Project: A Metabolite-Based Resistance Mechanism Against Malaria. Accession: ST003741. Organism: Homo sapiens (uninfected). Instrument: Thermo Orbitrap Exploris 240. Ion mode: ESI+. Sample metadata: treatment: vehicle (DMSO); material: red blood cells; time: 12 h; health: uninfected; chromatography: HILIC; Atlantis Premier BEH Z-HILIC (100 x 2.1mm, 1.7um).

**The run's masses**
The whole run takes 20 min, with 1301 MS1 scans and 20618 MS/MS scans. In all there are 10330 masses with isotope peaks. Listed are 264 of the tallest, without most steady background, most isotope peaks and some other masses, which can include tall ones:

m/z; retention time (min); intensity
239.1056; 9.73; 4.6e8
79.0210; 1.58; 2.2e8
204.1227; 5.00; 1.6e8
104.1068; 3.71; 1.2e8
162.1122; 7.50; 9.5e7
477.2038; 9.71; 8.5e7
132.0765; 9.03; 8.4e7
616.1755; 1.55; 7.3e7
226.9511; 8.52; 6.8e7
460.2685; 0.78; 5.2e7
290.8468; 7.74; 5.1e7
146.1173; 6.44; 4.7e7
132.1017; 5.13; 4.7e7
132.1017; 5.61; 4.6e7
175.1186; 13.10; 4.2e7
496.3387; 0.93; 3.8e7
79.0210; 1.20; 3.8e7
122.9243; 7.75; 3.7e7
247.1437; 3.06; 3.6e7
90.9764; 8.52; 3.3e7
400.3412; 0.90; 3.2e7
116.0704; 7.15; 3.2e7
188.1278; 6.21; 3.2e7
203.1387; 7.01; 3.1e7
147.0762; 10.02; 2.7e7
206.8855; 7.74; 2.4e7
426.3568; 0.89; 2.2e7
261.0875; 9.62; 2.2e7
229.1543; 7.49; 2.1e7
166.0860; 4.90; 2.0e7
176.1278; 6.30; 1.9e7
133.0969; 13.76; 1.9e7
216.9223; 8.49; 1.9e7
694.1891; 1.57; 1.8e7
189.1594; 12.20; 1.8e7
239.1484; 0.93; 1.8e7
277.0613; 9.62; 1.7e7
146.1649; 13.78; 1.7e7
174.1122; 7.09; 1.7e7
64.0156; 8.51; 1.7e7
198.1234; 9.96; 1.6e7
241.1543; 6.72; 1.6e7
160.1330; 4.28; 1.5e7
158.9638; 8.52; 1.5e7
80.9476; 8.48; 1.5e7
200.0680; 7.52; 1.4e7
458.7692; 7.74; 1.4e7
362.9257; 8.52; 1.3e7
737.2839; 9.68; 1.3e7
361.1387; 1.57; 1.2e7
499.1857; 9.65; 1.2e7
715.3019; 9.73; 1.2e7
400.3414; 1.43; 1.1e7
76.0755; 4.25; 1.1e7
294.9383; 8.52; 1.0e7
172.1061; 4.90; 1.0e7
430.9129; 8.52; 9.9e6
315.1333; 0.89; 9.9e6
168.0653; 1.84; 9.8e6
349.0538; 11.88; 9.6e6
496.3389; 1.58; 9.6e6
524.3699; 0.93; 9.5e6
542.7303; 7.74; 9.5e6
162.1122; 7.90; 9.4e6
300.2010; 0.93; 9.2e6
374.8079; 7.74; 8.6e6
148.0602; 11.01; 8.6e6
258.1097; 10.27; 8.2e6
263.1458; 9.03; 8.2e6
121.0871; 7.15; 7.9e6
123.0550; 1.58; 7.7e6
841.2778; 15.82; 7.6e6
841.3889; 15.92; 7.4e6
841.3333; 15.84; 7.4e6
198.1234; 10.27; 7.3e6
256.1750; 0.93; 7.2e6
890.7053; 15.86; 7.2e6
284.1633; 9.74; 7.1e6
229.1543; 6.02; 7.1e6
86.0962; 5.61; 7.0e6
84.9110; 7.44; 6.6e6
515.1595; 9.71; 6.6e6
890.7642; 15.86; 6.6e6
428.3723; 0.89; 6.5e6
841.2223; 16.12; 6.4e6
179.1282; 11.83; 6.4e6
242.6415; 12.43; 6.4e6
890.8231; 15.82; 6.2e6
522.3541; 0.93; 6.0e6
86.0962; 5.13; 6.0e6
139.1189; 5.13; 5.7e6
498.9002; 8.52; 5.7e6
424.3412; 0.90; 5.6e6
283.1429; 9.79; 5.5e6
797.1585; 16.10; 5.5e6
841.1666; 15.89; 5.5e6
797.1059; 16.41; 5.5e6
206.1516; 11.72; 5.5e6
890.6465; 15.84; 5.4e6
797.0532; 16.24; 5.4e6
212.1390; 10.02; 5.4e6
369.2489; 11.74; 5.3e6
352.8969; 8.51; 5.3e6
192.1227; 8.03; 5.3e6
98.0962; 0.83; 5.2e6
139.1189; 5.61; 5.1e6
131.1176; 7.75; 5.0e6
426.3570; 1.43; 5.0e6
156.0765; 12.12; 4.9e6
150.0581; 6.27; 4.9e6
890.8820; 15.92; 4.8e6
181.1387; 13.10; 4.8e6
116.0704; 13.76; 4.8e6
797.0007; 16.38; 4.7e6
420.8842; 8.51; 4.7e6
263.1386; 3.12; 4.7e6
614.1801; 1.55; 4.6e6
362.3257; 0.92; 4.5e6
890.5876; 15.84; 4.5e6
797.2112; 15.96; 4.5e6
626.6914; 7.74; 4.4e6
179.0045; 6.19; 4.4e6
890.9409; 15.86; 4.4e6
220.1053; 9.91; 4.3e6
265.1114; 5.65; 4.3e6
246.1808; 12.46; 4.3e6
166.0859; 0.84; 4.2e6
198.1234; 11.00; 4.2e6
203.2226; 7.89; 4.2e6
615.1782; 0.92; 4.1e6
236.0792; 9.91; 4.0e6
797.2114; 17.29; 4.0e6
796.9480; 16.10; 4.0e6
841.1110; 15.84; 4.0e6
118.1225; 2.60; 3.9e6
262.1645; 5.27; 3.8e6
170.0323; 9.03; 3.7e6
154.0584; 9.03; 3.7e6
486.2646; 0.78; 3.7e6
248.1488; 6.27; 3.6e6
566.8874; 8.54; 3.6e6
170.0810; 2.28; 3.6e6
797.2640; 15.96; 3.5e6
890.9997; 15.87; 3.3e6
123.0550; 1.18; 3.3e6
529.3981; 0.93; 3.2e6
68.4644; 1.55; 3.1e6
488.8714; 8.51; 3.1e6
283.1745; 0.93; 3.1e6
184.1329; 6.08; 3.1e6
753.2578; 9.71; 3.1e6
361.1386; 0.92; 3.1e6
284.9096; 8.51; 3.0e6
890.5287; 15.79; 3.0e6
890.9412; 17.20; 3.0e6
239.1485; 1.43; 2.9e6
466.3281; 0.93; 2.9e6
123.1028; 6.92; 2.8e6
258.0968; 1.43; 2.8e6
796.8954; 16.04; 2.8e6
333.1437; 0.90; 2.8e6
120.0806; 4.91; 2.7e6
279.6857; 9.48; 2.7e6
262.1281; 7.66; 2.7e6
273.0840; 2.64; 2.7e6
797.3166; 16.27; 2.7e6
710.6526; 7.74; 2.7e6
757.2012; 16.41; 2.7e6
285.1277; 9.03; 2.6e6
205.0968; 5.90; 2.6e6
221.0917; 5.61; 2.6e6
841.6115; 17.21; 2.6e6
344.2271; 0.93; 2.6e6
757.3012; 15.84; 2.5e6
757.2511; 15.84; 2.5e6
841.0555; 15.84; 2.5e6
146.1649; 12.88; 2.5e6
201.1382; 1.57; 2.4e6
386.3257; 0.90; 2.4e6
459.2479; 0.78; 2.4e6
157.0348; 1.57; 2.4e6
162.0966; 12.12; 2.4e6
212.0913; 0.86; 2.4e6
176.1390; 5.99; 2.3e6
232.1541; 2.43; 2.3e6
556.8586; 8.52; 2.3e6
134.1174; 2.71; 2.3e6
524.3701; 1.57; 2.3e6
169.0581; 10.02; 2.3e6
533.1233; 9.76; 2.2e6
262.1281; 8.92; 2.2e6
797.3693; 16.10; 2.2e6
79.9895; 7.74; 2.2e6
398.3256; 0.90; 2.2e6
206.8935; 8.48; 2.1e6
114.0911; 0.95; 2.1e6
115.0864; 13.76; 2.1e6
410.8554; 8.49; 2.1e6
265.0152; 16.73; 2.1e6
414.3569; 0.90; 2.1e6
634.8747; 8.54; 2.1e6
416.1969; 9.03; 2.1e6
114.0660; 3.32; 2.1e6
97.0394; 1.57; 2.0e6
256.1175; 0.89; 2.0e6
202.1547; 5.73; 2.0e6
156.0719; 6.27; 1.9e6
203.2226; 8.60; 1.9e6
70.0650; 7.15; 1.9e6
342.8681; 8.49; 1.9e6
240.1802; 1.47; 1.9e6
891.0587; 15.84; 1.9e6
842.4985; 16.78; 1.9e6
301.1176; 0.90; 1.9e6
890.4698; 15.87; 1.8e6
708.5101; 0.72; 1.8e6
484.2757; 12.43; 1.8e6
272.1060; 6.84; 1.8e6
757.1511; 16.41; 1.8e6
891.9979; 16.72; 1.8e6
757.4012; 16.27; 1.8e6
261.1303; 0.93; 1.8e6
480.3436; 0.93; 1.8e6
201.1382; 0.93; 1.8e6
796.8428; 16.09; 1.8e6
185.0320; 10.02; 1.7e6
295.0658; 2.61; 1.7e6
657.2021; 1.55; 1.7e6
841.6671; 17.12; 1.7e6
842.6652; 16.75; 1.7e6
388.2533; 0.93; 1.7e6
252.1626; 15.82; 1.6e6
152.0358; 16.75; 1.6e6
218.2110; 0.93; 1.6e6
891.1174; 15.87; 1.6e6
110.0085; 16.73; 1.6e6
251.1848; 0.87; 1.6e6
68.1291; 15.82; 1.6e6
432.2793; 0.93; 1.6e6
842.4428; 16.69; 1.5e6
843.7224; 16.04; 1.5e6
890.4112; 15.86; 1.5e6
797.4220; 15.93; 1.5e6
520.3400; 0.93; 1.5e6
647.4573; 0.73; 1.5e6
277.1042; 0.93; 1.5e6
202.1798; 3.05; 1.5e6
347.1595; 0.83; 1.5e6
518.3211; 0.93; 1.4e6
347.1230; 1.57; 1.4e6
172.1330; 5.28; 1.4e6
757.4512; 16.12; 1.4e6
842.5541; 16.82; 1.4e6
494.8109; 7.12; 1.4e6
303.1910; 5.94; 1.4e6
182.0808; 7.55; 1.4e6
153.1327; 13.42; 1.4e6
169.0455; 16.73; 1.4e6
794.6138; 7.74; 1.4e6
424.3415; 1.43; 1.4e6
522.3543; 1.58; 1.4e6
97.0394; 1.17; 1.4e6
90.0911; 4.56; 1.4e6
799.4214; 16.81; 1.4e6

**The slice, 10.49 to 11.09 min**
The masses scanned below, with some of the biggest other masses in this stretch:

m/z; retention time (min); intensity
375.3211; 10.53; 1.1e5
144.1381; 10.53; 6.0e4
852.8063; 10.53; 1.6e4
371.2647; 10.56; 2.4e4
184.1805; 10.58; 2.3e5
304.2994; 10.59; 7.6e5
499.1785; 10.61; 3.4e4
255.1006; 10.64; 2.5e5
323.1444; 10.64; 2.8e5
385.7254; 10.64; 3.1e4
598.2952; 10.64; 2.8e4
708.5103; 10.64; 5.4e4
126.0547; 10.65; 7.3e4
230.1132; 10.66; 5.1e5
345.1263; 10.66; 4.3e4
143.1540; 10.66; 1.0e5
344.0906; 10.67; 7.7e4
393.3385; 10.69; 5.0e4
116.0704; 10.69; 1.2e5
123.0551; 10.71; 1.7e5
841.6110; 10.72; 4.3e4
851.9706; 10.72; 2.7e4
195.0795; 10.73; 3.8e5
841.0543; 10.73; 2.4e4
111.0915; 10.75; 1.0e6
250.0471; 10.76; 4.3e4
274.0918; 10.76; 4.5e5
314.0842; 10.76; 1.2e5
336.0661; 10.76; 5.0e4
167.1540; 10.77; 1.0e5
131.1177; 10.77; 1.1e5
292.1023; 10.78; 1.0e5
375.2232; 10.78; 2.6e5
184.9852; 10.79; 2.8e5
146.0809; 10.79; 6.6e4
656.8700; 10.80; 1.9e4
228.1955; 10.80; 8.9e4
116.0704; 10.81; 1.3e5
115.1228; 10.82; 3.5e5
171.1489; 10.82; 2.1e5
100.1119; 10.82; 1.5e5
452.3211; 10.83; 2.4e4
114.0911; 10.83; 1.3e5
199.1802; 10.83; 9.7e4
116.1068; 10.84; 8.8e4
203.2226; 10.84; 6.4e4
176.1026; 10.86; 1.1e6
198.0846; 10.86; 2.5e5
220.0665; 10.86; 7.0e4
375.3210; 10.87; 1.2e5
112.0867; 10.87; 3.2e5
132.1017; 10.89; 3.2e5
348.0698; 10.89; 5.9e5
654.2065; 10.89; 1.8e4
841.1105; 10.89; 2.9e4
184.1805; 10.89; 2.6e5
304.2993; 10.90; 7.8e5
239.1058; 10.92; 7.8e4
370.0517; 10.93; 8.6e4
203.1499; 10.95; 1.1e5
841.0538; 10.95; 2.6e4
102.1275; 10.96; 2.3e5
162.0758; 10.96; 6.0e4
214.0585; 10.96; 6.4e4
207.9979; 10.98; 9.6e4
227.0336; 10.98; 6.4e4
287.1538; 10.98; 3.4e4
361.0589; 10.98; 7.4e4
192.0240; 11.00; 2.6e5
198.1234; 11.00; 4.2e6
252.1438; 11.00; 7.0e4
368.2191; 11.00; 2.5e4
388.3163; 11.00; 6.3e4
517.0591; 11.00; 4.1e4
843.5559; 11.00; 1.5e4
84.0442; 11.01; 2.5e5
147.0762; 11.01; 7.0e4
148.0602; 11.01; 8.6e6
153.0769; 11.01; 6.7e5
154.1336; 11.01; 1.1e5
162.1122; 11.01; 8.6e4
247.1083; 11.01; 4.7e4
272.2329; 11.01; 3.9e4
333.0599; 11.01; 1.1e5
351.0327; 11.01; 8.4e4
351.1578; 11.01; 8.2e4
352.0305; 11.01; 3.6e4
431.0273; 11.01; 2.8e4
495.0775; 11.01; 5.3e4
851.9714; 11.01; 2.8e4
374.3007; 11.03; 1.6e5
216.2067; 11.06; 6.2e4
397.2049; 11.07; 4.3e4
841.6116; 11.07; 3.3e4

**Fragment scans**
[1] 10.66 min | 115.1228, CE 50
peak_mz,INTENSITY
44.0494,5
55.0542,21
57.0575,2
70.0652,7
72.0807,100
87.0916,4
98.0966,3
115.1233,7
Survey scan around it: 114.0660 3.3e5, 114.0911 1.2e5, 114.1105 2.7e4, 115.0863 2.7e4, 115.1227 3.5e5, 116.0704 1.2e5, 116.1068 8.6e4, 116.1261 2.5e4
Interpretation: Ion C6H15N2+, likely [M+H]+ of C6H14N2; structure open.
Assigned peaks: 44.0494 C2H6N+; 55.0542 C4H7+; 70.0652 C4H8N+; 72.0807 C4H10N+; 115.1233 precursor
Structure candidates for C6H14N2 [M+H]+, most likely first: 2,4,5-trimethylimidazolidine, CC1NC(C)C(C)N1 (0.05); 2-methyl-1,3-diazepane, CC1NCCCCN1 (0.04); N'-ethenylbutane-1,4-diamine, C=CNCCCCN (0.04); 2-(aziridin-1-yl)-2-methylpropan-1-amine, CC(C)(CN)N1CC1 (0.03); not listed (0.84)

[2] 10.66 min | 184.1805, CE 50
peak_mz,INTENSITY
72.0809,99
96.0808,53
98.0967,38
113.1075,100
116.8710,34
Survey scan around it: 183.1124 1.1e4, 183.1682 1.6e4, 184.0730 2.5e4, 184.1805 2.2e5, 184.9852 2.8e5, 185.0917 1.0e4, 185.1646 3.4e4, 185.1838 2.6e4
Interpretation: Ion C10H22N3+, likely [M+H]+ of C10H21N3; structure open.
Assigned peaks: 72.0809 C4H10N+; 96.0808 C6H10N+; 98.0967 C6H12N+; 113.1075 C6H13N2+
Structure candidates for C10H21N3 [M+H]+, most likely first: N'-(3,4,5,6-tetrahydro-2H-azepin-7-yl)butane-1,4-diamine, NCCCCNC1=NCCCCC1 (0.18); not listed (0.82)

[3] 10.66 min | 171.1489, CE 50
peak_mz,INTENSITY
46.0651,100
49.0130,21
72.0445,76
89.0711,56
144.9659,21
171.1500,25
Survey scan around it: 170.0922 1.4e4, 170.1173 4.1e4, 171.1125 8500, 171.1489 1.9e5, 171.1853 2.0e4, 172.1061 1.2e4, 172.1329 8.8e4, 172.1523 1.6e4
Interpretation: Ion C9H19N2O+, likely [M+H]+ of C9H18N2O; structure open. Likely class: Organic carbonic acids and derivatives.
Assigned peaks: 46.0651 C2H8N+; 72.0445 C3H6NO+; 89.0711 C3H9N2O+; 171.1500 precursor
Structure candidates for C9H18N2O [M+H]+, most likely first: 3-Cyclohexyl-1,1-dimethylurea, CN(C)C(=O)NC1CCCCC1 (0.09); 1-Cyclohexyl-3-ethylurea, CCNC(=O)NC1CCCCC1 (0.04); not listed (0.87)

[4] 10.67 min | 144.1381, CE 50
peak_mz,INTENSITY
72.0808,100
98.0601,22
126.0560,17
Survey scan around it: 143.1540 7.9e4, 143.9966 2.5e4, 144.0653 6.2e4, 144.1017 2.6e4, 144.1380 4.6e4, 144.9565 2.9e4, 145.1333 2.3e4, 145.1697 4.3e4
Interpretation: Composition C8H18NO+; not identified further.
Assigned peaks: 72.0808 C4H10N+

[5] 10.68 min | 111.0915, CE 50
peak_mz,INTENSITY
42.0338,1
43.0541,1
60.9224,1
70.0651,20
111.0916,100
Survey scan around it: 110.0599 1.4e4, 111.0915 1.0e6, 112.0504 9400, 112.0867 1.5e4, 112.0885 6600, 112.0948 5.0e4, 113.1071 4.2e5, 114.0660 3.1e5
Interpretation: Composition C6H11N2+; not identified further.
Assigned peaks: 43.0541 C3H7+; 70.0651 C4H8N+; 111.0916 precursor

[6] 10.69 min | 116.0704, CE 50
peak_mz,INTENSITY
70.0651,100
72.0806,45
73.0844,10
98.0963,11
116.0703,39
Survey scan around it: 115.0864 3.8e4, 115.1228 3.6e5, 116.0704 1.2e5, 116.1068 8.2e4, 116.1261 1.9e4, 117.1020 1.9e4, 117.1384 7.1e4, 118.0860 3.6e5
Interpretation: [M+H]+ of C5H9NO2: Proline, O=C(O)C1CCCN1. Likely class: Carboxylic acids and derivatives.
Assigned peaks: 70.0651 C4H8N+ pyrrolinium (proline/pyrrolidine immonium); 72.0806 C4H10N+; 116.0703 precursor
Structure candidates for C5H9NO2 [M+H]+, most likely first: Proline, O=C(O)C1CCCN1 (0.94); not listed (0.06)

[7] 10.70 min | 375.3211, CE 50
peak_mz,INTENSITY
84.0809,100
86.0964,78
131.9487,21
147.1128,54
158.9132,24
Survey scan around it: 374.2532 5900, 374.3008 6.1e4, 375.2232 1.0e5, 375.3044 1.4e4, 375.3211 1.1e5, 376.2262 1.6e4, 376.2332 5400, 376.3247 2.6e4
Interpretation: Composition C20H43N2O4+; not identified further.
Assigned peaks: 84.0809 C5H10N+; 86.0964 C5H12N+; 147.1128 C6H15N2O2+

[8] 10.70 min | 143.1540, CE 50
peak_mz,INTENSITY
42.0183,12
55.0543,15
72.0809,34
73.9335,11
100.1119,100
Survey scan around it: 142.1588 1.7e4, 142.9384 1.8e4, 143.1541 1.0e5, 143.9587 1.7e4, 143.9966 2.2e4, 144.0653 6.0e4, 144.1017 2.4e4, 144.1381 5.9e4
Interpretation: Composition C8H19N2+; not identified further.
Assigned peaks: 55.0543 C4H7+; 72.0809 C4H10N+; 100.1119 C6H14N+

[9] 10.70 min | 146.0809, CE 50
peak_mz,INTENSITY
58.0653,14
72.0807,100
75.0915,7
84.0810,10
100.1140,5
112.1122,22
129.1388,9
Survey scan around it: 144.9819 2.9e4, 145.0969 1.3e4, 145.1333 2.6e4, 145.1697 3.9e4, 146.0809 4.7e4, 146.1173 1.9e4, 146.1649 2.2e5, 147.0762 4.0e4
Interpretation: Ion C6H12NO3+, likely [M+H]+ of C6H11NO3; structure open.
Assigned peaks: 58.0653 C3H8N+; 72.0807 C4H10N+; 84.0810 C5H10N+

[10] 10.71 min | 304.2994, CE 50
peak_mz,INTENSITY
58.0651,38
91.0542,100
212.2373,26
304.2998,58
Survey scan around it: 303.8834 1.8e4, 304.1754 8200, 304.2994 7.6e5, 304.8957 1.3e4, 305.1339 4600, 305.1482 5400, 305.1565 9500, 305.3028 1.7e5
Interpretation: Benzododecinium, CCCCCCCCCCCC[N+](C)(C)Cc1ccccc1 or a close isomer (C21H38N, [M]+). Likely class: Benzene and substituted derivatives.
Assigned peaks: 58.0651 C3H8N+; 91.0542 C7H7+; 212.2373 C14H30N+; 304.2998 precursor

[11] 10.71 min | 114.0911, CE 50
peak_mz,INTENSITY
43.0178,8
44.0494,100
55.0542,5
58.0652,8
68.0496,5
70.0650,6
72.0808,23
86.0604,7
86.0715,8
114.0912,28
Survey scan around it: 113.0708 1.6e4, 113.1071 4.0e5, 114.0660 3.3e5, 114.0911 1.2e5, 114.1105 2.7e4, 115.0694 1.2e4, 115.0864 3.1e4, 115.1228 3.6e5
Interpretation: Composition C6H12NO+; not identified further.
Assigned peaks: 43.0178 C2H3O+; 44.0494 C2H6N+; 55.0542 C4H7+; 58.0652 C3H8N+; 68.0496 C4H6N+; 70.0650 C4H8N+; 72.0808 C4H10N+; 86.0604 C4H8NO+; 114.0912 precursor

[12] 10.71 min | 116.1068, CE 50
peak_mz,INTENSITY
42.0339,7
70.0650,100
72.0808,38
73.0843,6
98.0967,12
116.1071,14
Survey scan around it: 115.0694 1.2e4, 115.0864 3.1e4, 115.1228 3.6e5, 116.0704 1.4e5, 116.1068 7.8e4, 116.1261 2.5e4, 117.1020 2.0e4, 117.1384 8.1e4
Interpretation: Composition C6H14NO+; not identified further.
Assigned peaks: 42.0339 C2H4N+; 70.0650 C4H8N+; 72.0808 C4H10N+; 98.0967 C6H12N+; 116.1071 precursor

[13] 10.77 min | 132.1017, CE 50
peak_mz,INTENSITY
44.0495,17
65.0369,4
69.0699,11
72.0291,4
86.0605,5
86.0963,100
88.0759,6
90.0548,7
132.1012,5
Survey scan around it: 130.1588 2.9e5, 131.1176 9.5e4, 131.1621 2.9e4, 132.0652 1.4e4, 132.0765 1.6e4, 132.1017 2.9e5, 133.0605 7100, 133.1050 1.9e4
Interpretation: Likely Leucine, CC(C)CC(N)C(=O)O or a close isomer (C6H13NO2, [M+H]+). Likely class: Carboxylic acids and derivatives.
Assigned peaks: 44.0495 C2H6N+; 69.0699 C5H9+; 86.0605 C4H8NO+; 86.0963 C5H12N+; 88.0759 C4H10NO+; 90.0548 C3H8NO2+; 132.1012 precursor

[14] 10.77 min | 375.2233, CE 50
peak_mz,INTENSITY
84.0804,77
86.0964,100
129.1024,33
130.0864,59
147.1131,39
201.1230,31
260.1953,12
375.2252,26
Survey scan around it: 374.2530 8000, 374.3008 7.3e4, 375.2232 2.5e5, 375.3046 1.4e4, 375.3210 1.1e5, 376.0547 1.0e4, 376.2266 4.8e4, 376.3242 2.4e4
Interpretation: Ion C16H31N4O6+, likely [M+H]+ of C16H30N4O6; structure open.
Assigned peaks: 84.0804 C5H10N+; 86.0964 C5H12N+; 129.1024 C6H13N2O+; 130.0864 C6H12NO2+; 147.1131 C6H15N2O2+; 201.1230 C9H17N2O3+; 375.2252 precursor
Structure candidates for C16H30N4O6 [M+H]+, most likely first: aspartylleucyllysine, CC(C)CC(NC(=O)C(N)CC(=O)O)C(=O)NC(CCCCN)C(=O)O (0.10); aspartylisoleucyllysine, CCC(C)C(NC(=O)C(N)CC(=O)O)C(=O)NC(CCCCN)C(=O)O (0.09); not listed (0.81)

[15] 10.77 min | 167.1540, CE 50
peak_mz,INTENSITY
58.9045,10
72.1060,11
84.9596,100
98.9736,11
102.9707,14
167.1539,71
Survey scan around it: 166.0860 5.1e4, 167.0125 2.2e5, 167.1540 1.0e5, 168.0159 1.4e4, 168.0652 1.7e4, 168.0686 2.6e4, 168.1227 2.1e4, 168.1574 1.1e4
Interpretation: Ion formula probably C10H19N2+. Much of the strong signal is not assigned to this ion. The spectrum may be mixed.

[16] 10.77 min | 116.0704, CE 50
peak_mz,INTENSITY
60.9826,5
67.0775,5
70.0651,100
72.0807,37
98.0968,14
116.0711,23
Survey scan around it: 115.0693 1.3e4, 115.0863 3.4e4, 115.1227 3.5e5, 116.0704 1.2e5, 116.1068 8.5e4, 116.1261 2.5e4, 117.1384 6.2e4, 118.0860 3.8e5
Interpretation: Ion C5H10NO2+, likely [M+H]+ of C5H9NO2; structure open.
Assigned peaks: 70.0651 C4H8N+; 72.0807 C4H10N+; 116.0711 precursor
Structure candidates for C5H9NO2 [M+H]+, most likely first: Proline, O=C(O)C1CCCN1 (0.42); 3-amino-4,4-dimethyloxetan-2-one, CC1(C)OC(=O)C1N (0.03); not listed (0.55)

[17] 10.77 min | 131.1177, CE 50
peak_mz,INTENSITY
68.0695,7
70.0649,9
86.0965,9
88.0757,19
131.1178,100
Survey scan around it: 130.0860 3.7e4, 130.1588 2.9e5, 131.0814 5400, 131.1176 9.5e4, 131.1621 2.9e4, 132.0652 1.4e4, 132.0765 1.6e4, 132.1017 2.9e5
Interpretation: Ion C6H15N2O+, likely [M+H]+ of C6H14N2O; structure open.
Assigned peaks: 70.0649 C4H8N+; 86.0965 C5H12N+; 88.0757 C4H10NO+; 131.1178 precursor

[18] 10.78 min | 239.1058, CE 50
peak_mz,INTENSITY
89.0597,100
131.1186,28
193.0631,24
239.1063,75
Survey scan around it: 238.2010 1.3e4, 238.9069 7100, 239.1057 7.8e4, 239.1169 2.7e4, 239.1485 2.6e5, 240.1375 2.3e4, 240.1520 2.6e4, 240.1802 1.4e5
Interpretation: Ion formula probably C8H19N2O4S+. The spectrum may be mixed.
Assigned peaks: 89.0597 C4H9O2+; 131.1186 C6H15N2O+; 193.0631 C6H13N2O3S+; 239.1063 precursor
Structure candidates for C8H18N2O4S [M+H]+, most likely first: 4-(2-Hydroxyethyl)-1-piperazineethanesulfonic acid, O=S(=O)(O)CCN1CCN(CCO)CC1 (0.42); not listed (0.58)

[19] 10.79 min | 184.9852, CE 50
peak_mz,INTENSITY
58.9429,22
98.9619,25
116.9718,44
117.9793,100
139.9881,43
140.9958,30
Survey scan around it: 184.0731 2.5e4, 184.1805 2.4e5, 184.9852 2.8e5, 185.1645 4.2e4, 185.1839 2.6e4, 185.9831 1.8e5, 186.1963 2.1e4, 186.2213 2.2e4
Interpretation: Likely inorganic or metal-containing ion.

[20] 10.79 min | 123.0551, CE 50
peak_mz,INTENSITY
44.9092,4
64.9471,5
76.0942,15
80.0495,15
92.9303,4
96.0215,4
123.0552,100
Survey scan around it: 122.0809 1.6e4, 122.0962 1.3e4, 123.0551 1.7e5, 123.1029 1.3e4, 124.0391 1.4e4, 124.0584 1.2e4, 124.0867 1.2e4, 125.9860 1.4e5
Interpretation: [M+H]+ of C6H6N2O; best candidate, uncertain: Nicotinamide, NC(=O)c1cccnc1.

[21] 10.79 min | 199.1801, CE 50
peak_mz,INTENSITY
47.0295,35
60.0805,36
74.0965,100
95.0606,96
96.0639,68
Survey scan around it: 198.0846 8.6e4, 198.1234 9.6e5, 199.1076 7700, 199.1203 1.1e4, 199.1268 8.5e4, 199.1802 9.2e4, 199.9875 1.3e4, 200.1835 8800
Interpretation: Ion C11H23N2O+, likely [M+H]+ of C11H22N2O; structure open. The spectrum may be mixed.
Assigned peaks: 60.0805 C3H10N+; 74.0965 C4H12N+; 95.0606 C5H7N2+

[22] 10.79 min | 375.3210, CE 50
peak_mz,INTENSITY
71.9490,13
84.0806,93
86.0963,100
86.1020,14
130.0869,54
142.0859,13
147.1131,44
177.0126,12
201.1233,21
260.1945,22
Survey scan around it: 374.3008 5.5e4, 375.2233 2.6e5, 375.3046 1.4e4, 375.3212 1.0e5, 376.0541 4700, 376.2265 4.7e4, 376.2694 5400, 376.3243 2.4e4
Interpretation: Composition C20H43N2O4+; not identified further. A better scan would help confirm this. The spectrum may be mixed.
Assigned peaks: 84.0806 C5H10N+; 86.0963 C5H12N+; 130.0869 C6H12NO2+; 142.0859 C7H12NO2+; 147.1131 C6H15N2O2+; 201.1233 C9H17N2O3+

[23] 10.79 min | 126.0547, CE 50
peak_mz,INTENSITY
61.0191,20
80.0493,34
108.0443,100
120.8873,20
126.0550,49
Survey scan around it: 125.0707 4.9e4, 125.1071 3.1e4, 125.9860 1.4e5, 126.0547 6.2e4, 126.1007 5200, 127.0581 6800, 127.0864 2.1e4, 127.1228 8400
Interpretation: Ion C6H8NO2+, likely [M+H]+ of C6H7NO2; structure open. The spectrum may be mixed.
Assigned peaks: 80.0493 C5H6N+; 108.0443 C6H6NO+; 126.0550 precursor

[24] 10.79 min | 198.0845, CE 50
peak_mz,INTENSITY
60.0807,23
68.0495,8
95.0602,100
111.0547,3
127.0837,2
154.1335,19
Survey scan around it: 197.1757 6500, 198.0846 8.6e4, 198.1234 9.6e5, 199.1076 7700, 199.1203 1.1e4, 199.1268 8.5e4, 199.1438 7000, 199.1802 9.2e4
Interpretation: [M+Na]+ of C6H13N3O3, probably Citrulline, NC(=O)NCCCC(N)C(=O)O. Likely class: Carboxylic acids and derivatives. This ion alone may not settle the call. The spectrum may be mixed.
Assigned peaks: 60.0807 C3H10N+; 68.0495 C4H6N+; 95.0602 C5H7N2+

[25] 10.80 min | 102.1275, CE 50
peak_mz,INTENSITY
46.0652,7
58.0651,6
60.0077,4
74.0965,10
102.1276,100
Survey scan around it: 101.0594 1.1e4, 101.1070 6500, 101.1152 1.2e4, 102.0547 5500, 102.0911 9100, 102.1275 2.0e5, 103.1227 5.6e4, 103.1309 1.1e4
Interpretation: [M+H]+ of C6H15N, probably Triethylamine, CCN(CC)CC. Likely class: Organonitrogen compounds.
Assigned peaks: 46.0652 C2H8N+; 58.0651 C3H8N+; 74.0965 C4H12N+; 102.1276 precursor
Structure candidates for C6H15N [M+H]+, most likely first: Triethylamine, CCN(CC)CC (0.71); not listed (0.29)

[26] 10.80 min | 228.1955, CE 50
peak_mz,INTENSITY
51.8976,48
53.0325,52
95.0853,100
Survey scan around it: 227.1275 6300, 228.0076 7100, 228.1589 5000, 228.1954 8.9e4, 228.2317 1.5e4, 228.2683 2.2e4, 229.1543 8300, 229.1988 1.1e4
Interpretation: Composition C13H26NO2+; not identified further.

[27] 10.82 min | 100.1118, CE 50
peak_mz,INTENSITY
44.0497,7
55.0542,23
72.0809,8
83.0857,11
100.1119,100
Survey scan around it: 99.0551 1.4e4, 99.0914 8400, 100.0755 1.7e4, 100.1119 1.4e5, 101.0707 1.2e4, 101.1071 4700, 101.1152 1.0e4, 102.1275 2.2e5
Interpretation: Ion C6H14N+, likely [M+H]+ of C6H13N; structure open.
Assigned peaks: 44.0497 C2H6N+; 55.0542 C4H7+; 72.0809 C4H10N+; 83.0857 C6H11+; 100.1119 precursor
Structure candidates for C6H13N [M+H]+, most likely first: Cyclohexylamine, NC1CCCCC1 (0.08); CC1CCCCN1 (0.07); not listed (0.85)

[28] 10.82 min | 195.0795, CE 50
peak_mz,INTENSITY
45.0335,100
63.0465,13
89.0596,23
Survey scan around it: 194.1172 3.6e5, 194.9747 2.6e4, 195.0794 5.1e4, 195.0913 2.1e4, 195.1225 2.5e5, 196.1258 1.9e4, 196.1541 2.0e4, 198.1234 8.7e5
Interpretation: [M+H]+ of C6H14N2O3S; best candidate, uncertain: 2-piperazin-1-ylethanesulfonic acid, O=S(=O)(O)CCN1CCNCC1. A better scan would help confirm this. The spectrum may be mixed.
Assigned peaks: 45.0335 C2H5O+; 89.0596 C4H9O2+
Structure candidates for C6H14N2O3S [M+H]+, most likely first: 2-piperazin-1-ylethanesulfonic acid, O=S(=O)(O)CCN1CCNCC1 (0.62); not listed (0.38)

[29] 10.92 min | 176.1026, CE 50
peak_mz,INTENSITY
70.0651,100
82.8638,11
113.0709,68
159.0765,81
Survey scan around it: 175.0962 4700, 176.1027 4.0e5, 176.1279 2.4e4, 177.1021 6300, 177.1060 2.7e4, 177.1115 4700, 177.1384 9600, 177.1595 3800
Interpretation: Appears at about the same time as scan 24, and the two masses fit one molecule, C6H13N3O3, as [M+Na]+ there and [M+H]+ here. [M+H]+ of C6H13N3O3, probably Citrulline, NC(=O)NCCCC(N)C(=O)O.
Assigned peaks: 70.0651 C4H8N+; 113.0709 C5H9N2O+; 159.0765 C6H11N2O3+
Structure candidates for C6H13N3O3 [M+H]+, most likely first: Citrulline, NC(=O)NCCCC(N)C(=O)O (0.80); not listed (0.20)

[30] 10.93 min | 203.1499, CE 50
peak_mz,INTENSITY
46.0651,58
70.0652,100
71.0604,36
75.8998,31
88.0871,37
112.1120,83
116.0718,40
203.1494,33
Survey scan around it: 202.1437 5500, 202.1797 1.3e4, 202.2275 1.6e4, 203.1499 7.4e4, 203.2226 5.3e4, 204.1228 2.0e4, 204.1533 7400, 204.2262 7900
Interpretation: Ion C8H19N4O2+, likely [M+H]+ of C8H18N4O2; structure open. Likely class: Carboxylic acids and derivatives.
Assigned peaks: 46.0651 C2H8N+; 70.0652 C4H8N+; 71.0604 C3H7N2+; 88.0871 C3H10N3+; 112.1120 C7H14N+; 203.1494 precursor

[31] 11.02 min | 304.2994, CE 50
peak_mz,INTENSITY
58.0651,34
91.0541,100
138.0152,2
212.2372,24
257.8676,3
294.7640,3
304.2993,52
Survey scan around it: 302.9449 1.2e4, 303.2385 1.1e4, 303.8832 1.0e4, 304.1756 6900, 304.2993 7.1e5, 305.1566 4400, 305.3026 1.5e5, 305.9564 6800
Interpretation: Composition C21H38N+; not identified further.
Assigned peaks: 58.0651 C3H8N+; 91.0541 C7H7+; 212.2372 C14H30N+; 304.2993 precursor

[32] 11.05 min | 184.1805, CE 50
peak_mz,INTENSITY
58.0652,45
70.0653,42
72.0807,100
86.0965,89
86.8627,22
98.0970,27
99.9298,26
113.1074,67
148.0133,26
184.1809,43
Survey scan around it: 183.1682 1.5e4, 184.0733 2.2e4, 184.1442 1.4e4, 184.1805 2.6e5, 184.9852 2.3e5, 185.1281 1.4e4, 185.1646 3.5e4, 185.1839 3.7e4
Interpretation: Composition C10H22N3+; not identified further.
Assigned peaks: 58.0652 C3H8N+; 70.0653 C4H8N+; 72.0807 C4H10N+; 86.0965 C5H12N+; 98.0970 C6H12N+; 113.1074 C6H13N2+; 184.1809 precursor

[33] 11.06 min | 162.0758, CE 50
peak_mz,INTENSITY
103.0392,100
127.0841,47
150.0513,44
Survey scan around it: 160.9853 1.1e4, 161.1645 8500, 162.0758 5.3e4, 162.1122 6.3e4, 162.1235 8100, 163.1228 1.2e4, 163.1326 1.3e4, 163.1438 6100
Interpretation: Composition C6H12NO4+; not identified further.
Assigned peaks: 103.0392 C4H7O3+

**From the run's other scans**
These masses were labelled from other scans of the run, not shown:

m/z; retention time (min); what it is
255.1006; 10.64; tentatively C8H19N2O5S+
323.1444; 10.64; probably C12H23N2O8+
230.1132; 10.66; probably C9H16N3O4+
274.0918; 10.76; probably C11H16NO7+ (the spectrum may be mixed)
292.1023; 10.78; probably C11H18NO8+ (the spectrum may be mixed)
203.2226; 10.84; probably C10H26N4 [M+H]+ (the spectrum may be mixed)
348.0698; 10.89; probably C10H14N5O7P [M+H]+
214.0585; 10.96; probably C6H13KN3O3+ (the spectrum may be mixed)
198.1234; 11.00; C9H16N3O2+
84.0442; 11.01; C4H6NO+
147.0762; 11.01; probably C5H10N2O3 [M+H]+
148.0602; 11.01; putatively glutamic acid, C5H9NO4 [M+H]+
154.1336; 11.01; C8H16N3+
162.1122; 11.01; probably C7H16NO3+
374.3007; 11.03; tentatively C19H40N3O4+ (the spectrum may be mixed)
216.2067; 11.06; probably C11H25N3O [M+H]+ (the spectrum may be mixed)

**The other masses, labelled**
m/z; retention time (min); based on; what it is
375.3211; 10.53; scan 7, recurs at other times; C20H43N2O4+ (perhaps background, or a peak's tail)
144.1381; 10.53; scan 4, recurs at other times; C8H18NO+ (perhaps background, or a peak's tail)
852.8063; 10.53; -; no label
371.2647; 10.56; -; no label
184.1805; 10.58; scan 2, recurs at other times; probably C10H21N3 [M+H]+ (perhaps background, or a peak's tail)
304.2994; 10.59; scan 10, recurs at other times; Benzododecinium or an isomer, C21H38N [M]+, usually a lab contaminant (perhaps background, or a peak's tail)
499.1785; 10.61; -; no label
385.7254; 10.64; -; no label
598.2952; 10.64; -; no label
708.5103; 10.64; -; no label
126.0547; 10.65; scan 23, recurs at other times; probably C6H7NO2 [M+H]+ (the spectrum may be mixed) (perhaps background, or a peak's tail)
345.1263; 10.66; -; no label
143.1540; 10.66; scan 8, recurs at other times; C8H19N2+ (perhaps background, or a peak's tail)
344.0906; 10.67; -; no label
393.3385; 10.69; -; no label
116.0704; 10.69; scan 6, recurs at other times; Proline, C5H9NO2 [M+H]+ (perhaps background, or a peak's tail)
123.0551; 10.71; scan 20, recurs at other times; tentatively Nicotinamide, C6H6N2O [M+H]+ (perhaps background, or a peak's tail)
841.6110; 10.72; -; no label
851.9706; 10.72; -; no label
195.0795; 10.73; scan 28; tentatively 2-piperazin-1-ylethanesulfonic acid, C6H14N2O3S [M+H]+ (the spectrum may be mixed), usually a lab contaminant
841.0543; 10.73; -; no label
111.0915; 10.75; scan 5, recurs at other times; C6H11N2+ (perhaps background, or a peak's tail)
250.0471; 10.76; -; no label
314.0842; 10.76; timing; probably [M+Na]+ of the molecule that gives 292.1023 (C11H17NO8)
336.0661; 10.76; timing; probably [M+2Na-H]+ of the molecule that gives 292.1023 (C11H17NO8)
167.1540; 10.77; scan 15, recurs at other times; tentatively C10H19N2+ (the spectrum may be mixed) (perhaps background, or a peak's tail)
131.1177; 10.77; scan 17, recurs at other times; probably C6H14N2O [M+H]+ (perhaps background, or a peak's tail)
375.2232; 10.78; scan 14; probably C16H30N4O6 [M+H]+
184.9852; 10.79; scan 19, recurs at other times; probably an inorganic or metal-containing ion (perhaps background, or a peak's tail)
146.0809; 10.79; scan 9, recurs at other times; probably C6H11NO3 [M+H]+ (perhaps background, or a peak's tail)
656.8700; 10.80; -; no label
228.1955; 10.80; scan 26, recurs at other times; probably C13H26NO2+ (perhaps background, or a peak's tail)
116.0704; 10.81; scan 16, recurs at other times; probably C5H9NO2 [M+H]+ (perhaps background, or a peak's tail)
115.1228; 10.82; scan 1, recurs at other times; probably C6H14N2 [M+H]+ (perhaps background, or a peak's tail)
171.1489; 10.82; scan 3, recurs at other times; probably C9H18N2O [M+H]+ (perhaps background, or a peak's tail)
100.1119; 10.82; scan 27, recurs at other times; probably C6H13N [M+H]+ (perhaps background, or a peak's tail)
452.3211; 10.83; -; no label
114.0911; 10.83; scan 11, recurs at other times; C6H12NO+ (perhaps background, or a peak's tail)
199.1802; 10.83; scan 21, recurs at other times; probably C11H22N2O [M+H]+ (the spectrum may be mixed) (perhaps background, or a peak's tail)
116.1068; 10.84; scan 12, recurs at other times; C6H14NO+ (perhaps background, or a peak's tail)
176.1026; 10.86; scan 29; likely Citrulline, C6H13N3O3 [M+H]+
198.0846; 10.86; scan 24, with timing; probably [M+Na]+ of the molecule that gives 176.1026 (likely Citrulline)
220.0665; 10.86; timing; probably [M+2Na-H]+ of the molecule that gives 176.1026 (likely Citrulline)
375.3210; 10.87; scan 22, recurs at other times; probably C20H43N2O4+ (the spectrum may be mixed) (perhaps background, or a peak's tail)
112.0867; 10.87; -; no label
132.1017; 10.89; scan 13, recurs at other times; likely Leucine or an isomer, C6H13NO2 [M+H]+ (perhaps background, or a peak's tail)
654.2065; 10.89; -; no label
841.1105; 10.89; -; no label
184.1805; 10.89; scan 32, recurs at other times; C10H22N3+ (perhaps background, or a peak's tail)
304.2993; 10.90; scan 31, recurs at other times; C21H38N+ (perhaps background, or a peak's tail)
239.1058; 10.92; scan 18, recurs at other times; tentatively C8H19N2O4S+ (the spectrum may be mixed) (perhaps background, or a peak's tail)
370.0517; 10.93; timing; probably [M+Na]+ of the molecule that gives 348.0698 (C10H14N5O7P)
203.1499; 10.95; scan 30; probably C8H18N4O2 [M+H]+
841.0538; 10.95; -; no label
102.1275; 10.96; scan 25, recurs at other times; likely Triethylamine, C6H15N [M+H]+, usually a lab contaminant (perhaps background, or a peak's tail)
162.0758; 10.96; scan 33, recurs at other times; C6H12NO4+ (perhaps background, or a peak's tail)
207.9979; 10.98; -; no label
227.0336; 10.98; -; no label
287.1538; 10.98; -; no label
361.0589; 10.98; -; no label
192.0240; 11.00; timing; probably [M+2Na-H]+ of the molecule that gives 148.0602 (putatively glutamic acid)
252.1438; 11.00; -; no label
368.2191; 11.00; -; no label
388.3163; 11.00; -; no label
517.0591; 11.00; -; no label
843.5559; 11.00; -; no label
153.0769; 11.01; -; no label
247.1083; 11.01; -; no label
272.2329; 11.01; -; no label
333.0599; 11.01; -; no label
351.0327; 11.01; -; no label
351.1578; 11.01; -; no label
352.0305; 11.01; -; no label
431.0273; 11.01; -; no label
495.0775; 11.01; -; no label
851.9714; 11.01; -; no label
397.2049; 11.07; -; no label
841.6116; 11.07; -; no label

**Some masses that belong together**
- At 10.78 min, 3 masses probably come from one molecule, C11H17NO8: 292.1023 [M+H]+, 314.0842 [M+Na]+ and 336.0661 [M+2Na-H]+.
- At 10.86 min, 3 masses probably come from one molecule, likely Citrulline (C6H13N3O3): 176.1026 [M+H]+, 198.0846 [M+Na]+ and 220.0665 [M+2Na-H]+.
- At 10.89 min, 2 masses probably come from one molecule, C10H14N5O7P: 348.0698 [M+H]+ and 370.0517 [M+Na]+.
- At 11.01 min, 2 masses probably come from one molecule, putatively glutamic acid (C5H9NO4): 148.0602 [M+H]+ and 192.0240 [M+2Na-H]+.